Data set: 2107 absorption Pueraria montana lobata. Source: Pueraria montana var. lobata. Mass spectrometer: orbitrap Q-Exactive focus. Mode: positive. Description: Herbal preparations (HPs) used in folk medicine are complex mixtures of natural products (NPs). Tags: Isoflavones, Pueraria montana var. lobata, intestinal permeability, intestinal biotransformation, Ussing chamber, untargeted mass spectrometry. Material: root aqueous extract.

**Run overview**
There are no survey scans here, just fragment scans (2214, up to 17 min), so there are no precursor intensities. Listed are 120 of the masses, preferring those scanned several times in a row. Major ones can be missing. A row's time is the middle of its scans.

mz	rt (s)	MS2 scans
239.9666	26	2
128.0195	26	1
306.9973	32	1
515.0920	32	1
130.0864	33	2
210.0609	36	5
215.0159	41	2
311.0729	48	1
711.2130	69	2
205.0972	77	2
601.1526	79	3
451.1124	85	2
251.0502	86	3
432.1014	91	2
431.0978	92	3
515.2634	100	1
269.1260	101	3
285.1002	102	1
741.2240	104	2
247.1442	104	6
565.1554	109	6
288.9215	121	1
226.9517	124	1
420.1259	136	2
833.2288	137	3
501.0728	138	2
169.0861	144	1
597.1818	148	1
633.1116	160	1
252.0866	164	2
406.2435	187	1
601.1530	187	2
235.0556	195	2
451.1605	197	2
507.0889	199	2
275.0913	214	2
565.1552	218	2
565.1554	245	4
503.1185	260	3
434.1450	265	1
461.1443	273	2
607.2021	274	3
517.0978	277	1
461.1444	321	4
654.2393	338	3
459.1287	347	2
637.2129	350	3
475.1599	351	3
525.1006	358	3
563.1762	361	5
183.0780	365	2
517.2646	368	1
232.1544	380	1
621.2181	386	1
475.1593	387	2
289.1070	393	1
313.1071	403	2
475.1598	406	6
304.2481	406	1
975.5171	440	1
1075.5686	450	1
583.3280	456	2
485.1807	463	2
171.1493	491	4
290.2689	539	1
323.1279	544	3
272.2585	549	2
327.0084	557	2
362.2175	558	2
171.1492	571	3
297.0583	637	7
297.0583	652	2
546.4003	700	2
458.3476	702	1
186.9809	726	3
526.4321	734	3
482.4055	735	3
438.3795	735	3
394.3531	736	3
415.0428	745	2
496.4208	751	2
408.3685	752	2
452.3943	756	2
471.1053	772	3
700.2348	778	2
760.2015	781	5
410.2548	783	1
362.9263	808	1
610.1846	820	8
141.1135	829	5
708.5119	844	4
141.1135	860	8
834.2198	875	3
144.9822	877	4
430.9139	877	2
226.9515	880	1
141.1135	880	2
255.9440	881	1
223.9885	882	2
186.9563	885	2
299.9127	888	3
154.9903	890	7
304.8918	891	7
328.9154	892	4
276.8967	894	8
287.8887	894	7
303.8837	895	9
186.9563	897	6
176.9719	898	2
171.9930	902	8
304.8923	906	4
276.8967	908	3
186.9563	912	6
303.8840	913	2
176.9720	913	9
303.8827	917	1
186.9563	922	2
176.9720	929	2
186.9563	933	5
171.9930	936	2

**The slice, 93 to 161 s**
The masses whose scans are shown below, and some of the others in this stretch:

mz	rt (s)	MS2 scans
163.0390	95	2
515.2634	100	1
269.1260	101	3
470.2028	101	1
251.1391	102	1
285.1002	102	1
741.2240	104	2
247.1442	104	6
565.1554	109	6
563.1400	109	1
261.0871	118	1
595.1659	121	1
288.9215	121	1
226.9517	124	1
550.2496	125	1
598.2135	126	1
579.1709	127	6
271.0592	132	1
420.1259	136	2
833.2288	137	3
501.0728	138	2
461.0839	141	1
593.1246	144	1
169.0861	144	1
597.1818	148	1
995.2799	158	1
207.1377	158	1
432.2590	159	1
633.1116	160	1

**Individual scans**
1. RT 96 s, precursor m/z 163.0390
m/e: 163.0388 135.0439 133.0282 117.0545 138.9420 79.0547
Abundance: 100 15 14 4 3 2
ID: Likely formula C9H6O3 ([M+H]+, ion C9H7O3+).
Structure candidates, most likely first:
- 4-Methylphthalic anhydride, Cc1ccc2c(c1)C(=O)OC2=O as [M+H]+ (0.38)
- 3-hydroxy-4-methoxy-3H-2-benzofuran-1-one, COc1cccc2c1C(O)OC2=O as [M+H-H2O]+ (0.06)
- 3-methyl-1-benzofuran-2,6-dione, CC1=C2C=CC(=O)C=C2OC1=O as [M+H]+ (0.04)
- other (0.52)

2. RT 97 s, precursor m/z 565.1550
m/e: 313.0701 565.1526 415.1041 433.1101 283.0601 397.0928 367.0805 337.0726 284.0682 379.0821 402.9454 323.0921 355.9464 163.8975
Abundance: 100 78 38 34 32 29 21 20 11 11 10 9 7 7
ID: Likely formula C26H28O14 ([M+H]+, ion C26H29O14+).
Structure candidates for C26H28O14 [M+H]+, most likely first:
- O=c1cc(-c2ccc(O)cc2)oc2c(C3OC(CO)C(O)C(O)C3OC3OCC(O)C(O)C3O)c(O)cc(O)c12 (0.17)
- Isovitexin 2''-O-arabinoside, O=c1cc(-c2ccc(O)cc2)oc2cc(O)c(C3OC(CO)C(O)C(O)C3OC3OCC(O)C(O)C3O)c(O)c12 (0.13)
- other (0.70)

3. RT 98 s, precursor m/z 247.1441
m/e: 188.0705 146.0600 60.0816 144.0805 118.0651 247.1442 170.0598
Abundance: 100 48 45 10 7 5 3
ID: [M+H]+, C14H18N2O2, C[N+](C)(C)C(Cc1c[nH]c2ccccc12)C(=O)[O-], Hypaphorine [level 2]. Class: Organic acids and derivatives / Carboxylic acids and derivatives.

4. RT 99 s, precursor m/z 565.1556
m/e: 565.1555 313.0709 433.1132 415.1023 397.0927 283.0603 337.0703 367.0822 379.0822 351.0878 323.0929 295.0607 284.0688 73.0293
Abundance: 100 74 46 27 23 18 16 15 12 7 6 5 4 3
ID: Likely formula C26H28O14 ([M+H]+, ion C26H29O14+).
Structure candidates for C26H28O14 [M+H]+, most likely first:
- O=c1cc(-c2ccc(O)cc2)oc2c(C3OC(CO)C(O)C(O)C3OC3OCC(O)C(O)C3O)c(O)cc(O)c12 (0.18)
- Isovitexin 2''-O-arabinoside, O=c1cc(-c2ccc(O)cc2)oc2cc(O)c(C3OC(CO)C(O)C(O)C3OC3OCC(O)C(O)C3O)c(O)c12 (0.13)
- other (0.69)

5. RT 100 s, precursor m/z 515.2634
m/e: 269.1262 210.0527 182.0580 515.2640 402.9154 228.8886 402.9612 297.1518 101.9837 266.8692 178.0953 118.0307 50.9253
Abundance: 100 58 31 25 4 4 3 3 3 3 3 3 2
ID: Elutes with scan 3, and together they fit one molecule, C14H18N2O2, as [M+H]+ there and [2M+Na]+ here. So this ion is probably C28H36N4NaO4+.

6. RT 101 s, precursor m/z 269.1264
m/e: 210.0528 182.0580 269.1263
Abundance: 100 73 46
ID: Elutes with scan 3, and together they fit one molecule, C14H18N2O2, as [M+H]+ there and [M+Na]+ here. The ion is then C14H18N2NaO2+.

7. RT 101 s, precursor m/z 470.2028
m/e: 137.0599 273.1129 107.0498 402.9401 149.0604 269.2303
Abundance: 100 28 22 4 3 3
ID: Likely formula C22H28O10 ([M+NH4]+, ion C22H32NO10+).

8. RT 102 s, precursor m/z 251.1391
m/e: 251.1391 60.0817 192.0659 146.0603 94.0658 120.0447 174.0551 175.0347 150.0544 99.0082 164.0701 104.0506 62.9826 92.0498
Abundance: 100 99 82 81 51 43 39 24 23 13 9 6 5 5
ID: Composition C13H19N2O3+; not identified further.

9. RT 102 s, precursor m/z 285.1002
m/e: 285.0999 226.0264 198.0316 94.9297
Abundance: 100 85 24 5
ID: Comes out with scan 3, and together they fit one molecule, C14H18N2O2, as [M+H]+ there and [M+K]+ here. So this ion is probably C14H18KN2O2+.

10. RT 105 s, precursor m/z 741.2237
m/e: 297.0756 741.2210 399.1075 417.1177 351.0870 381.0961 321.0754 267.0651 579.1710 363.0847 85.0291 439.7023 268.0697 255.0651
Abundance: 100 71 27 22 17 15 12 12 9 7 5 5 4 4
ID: Neutral losses: C12H20O10 to 417.1177. [M+H]+ of C33H40O19; a weak lead is O=c1c(-c2ccc(O)cc2)coc2c(C3OC(COC4OC(CO)C(OC5OC(CO)C(O)C(O)C5O)C(O)C4O)C(O)C(O)C3O)c(O)ccc12 or something close to it.

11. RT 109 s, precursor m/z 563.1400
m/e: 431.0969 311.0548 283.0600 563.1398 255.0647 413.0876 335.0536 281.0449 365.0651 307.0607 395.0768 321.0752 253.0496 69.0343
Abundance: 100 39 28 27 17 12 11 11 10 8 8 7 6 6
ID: Level 3: related to the [M+H]+ ion of a known compound, O=c1c(-c2ccc(O)cc2)coc2c(C3OC(CO)C(O)C(OC4OCC(O)C(O)C4O)C3O)c(O)cc(O)c12, with -H2 (-2.0157 Da). Ion C26H27O14+, neutral C26H26O14. The link is tentative.

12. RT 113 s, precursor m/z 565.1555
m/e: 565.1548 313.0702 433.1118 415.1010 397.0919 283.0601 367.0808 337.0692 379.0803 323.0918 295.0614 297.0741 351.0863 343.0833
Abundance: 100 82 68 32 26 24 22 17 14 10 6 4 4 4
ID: Likely formula C26H28O14 ([M+H]+, ion C26H29O14+).
Structure candidates for C26H28O14 [M+H]+, most likely first:
- O=c1cc(-c2ccc(O)cc2)oc2c(C3OC(CO)C(O)C(O)C3OC3OCC(O)C(O)C3O)c(O)cc(O)c12 (0.18)
- Isovitexin 2''-O-arabinoside, O=c1cc(-c2ccc(O)cc2)oc2cc(O)c(C3OC(CO)C(O)C(O)C3OC3OCC(O)C(O)C3O)c(O)c12 (0.13)
- other (0.69)

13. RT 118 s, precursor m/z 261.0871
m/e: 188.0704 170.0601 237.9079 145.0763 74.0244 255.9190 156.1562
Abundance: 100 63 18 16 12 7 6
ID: [M+H]+ of C13H12N2O4, probably O=C(O)C1Cc2c([nH]c3ccccc23)C(C(=O)O)N1.
Structure candidates for C13H12N2O4 [M+H]+, most likely first:
- O=C(O)C1Cc2c([nH]c3ccccc23)C(C(=O)O)N1 (0.73)
- other (0.27)

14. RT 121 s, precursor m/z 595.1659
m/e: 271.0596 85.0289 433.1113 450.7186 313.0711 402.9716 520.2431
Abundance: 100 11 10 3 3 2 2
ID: Composition C27H31O15+; not identified further.

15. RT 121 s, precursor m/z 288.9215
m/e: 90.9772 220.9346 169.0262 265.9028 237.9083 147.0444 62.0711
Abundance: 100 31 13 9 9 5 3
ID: Likely inorganic or metal-containing ion.

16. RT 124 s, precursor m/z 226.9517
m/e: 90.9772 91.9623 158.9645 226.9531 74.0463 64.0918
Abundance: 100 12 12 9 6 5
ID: Likely salt cluster ion.

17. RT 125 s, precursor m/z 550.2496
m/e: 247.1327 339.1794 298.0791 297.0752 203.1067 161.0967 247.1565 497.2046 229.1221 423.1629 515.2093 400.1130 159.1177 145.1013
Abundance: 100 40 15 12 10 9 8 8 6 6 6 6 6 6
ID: Unknown.

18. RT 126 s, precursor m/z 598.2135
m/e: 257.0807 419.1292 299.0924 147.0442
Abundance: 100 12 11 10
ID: Likely formula C27H32O14 ([M+NH4]+, ion C27H36NO14+).
Structure candidates for C27H32O14 [M+NH4]+, most likely first:
- Glucoliquiritin, O=C1CC(c2ccc(OC3OC(CO)C(O)C(O)C3O)cc2)Oc2cc(OC3OC(CO)C(O)C(O)C3O)ccc21 (0.11)
- other (0.89)

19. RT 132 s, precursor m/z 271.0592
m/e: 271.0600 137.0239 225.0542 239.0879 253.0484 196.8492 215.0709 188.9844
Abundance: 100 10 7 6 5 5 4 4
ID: Composition C15H11O5+; not identified further. Class: Isoflavonoids. May be an in-source fragment.

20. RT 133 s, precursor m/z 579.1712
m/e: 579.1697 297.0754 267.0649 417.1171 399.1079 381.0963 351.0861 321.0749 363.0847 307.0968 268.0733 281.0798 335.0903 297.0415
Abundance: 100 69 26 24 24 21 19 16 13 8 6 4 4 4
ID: Likely formula C27H30O14 ([M+H]+, ion C27H31O14+). Class: Flavonoids.

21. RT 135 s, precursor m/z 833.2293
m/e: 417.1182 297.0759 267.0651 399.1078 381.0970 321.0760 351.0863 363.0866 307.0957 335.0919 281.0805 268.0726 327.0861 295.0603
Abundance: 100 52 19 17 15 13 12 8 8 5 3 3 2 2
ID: Composition C42H41O18+; not identified further.

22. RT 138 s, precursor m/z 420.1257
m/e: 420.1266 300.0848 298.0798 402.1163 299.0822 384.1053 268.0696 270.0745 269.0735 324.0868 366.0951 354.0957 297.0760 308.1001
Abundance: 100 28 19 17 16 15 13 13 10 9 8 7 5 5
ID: Neutral losses: H2O to 402.1163, 2 H2O to 384.1053, 3 H2O to 366.0951.

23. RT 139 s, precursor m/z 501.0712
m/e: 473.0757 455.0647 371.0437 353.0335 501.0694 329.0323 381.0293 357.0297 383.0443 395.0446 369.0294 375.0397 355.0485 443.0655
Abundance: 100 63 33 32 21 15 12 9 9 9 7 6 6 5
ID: Neutral losses: CO to 473.0757, CH2O2 to 455.0647.

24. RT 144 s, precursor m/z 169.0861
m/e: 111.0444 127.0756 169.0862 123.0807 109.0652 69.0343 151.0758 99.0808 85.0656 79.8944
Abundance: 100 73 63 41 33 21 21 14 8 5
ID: Composition C9H13O3+; not identified further.
Structure candidates for C9H12O3 [M+H]+, most likely first:
- 3-methyl-2-(3-oxobutyl)-2H-furan-5-one, CC(=O)CCC1OC(=O)C=C1C (0.17)
- Epoxyoxophorone, CC1(C)CC(=O)C2OC2(C)C1=O (0.04)
- 2-(3-oxobutyl)cyclopentane-1,3-dione, CC(=O)CCC1C(=O)CCC1=O (0.03)
- CC(=O)CCC1=C(C)COC1=O (in silico) (0.03)
- other (0.73)

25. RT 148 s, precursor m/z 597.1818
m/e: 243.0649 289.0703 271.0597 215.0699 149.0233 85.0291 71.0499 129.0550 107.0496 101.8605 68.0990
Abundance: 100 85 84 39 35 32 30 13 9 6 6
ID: Composition C27H33O15+; not identified further. Class: Flavonoids.

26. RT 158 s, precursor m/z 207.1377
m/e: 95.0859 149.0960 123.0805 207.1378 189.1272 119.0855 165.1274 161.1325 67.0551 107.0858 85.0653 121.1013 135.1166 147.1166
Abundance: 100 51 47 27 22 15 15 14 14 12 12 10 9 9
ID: Composition C13H19O2+; not identified further.

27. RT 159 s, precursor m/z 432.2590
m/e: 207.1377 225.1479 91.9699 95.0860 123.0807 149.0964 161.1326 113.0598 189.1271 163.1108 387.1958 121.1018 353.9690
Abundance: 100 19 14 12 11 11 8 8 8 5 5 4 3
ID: Likely formula C21H34O8 ([M+NH4]+, ion C21H38NO8+).

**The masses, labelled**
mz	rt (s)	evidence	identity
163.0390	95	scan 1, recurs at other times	probably C9H6O3 [M+H]+ (perhaps background, or a peak's tail)
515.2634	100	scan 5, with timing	probably [2M+Na]+ of the molecule that gives 247.1442 (putatively Hypaphorine)
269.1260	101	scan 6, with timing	probably [M+Na]+ of the molecule that gives 247.1442 (putatively Hypaphorine)
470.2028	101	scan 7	probably C22H28O10 [M+NH4]+
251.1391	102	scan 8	C13H19N2O3+
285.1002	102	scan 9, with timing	probably [M+K]+ of the molecule that gives 247.1442 (putatively Hypaphorine)
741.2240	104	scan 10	tentatively O=c1c(-c2ccc(O)cc2)coc2c(C3OC(COC4OC(CO)C(OC5OC(CO)C(O)C(O)C5O)C(O)C4O)C(O)C(O)C3O)c(O)ccc12 or an isomer, C33H40O19 [M+H]+
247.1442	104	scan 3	putatively Hypaphorine, C14H18N2O2 [M+H]+
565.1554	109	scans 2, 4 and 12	probably C26H28O14 [M+H]+
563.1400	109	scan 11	probably C26H26O14 [M+H]+
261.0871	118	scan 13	likely O=C(O)C1Cc2c([nH]c3ccccc23)C(C(=O)O)N1, C13H12N2O4 [M+H]+
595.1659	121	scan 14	C27H31O15+
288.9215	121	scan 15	probably an inorganic or metal-containing ion
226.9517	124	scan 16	probably a salt cluster ion
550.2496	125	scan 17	no label
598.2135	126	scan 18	probably C27H32O14 [M+NH4]+
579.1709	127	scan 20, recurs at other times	probably C27H30O14 [M+H]+ (perhaps background, or a peak's tail)
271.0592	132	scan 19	C15H11O5+
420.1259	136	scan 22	no label
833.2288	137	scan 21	C42H41O18+
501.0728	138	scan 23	no label
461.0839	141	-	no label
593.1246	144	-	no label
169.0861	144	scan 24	C9H13O3+
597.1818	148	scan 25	C27H33O15+
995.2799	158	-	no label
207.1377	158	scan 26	C13H19O2+
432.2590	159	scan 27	probably C21H34O8 [M+NH4]+
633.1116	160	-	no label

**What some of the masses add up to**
- At 104 s, 4 masses probably come from one molecule, putatively Hypaphorine (C14H18N2O2): 247.1442 [M+H]+, 269.1260 [M+Na]+, 285.1002 [M+K]+ and 515.2634 [2M+Na]+.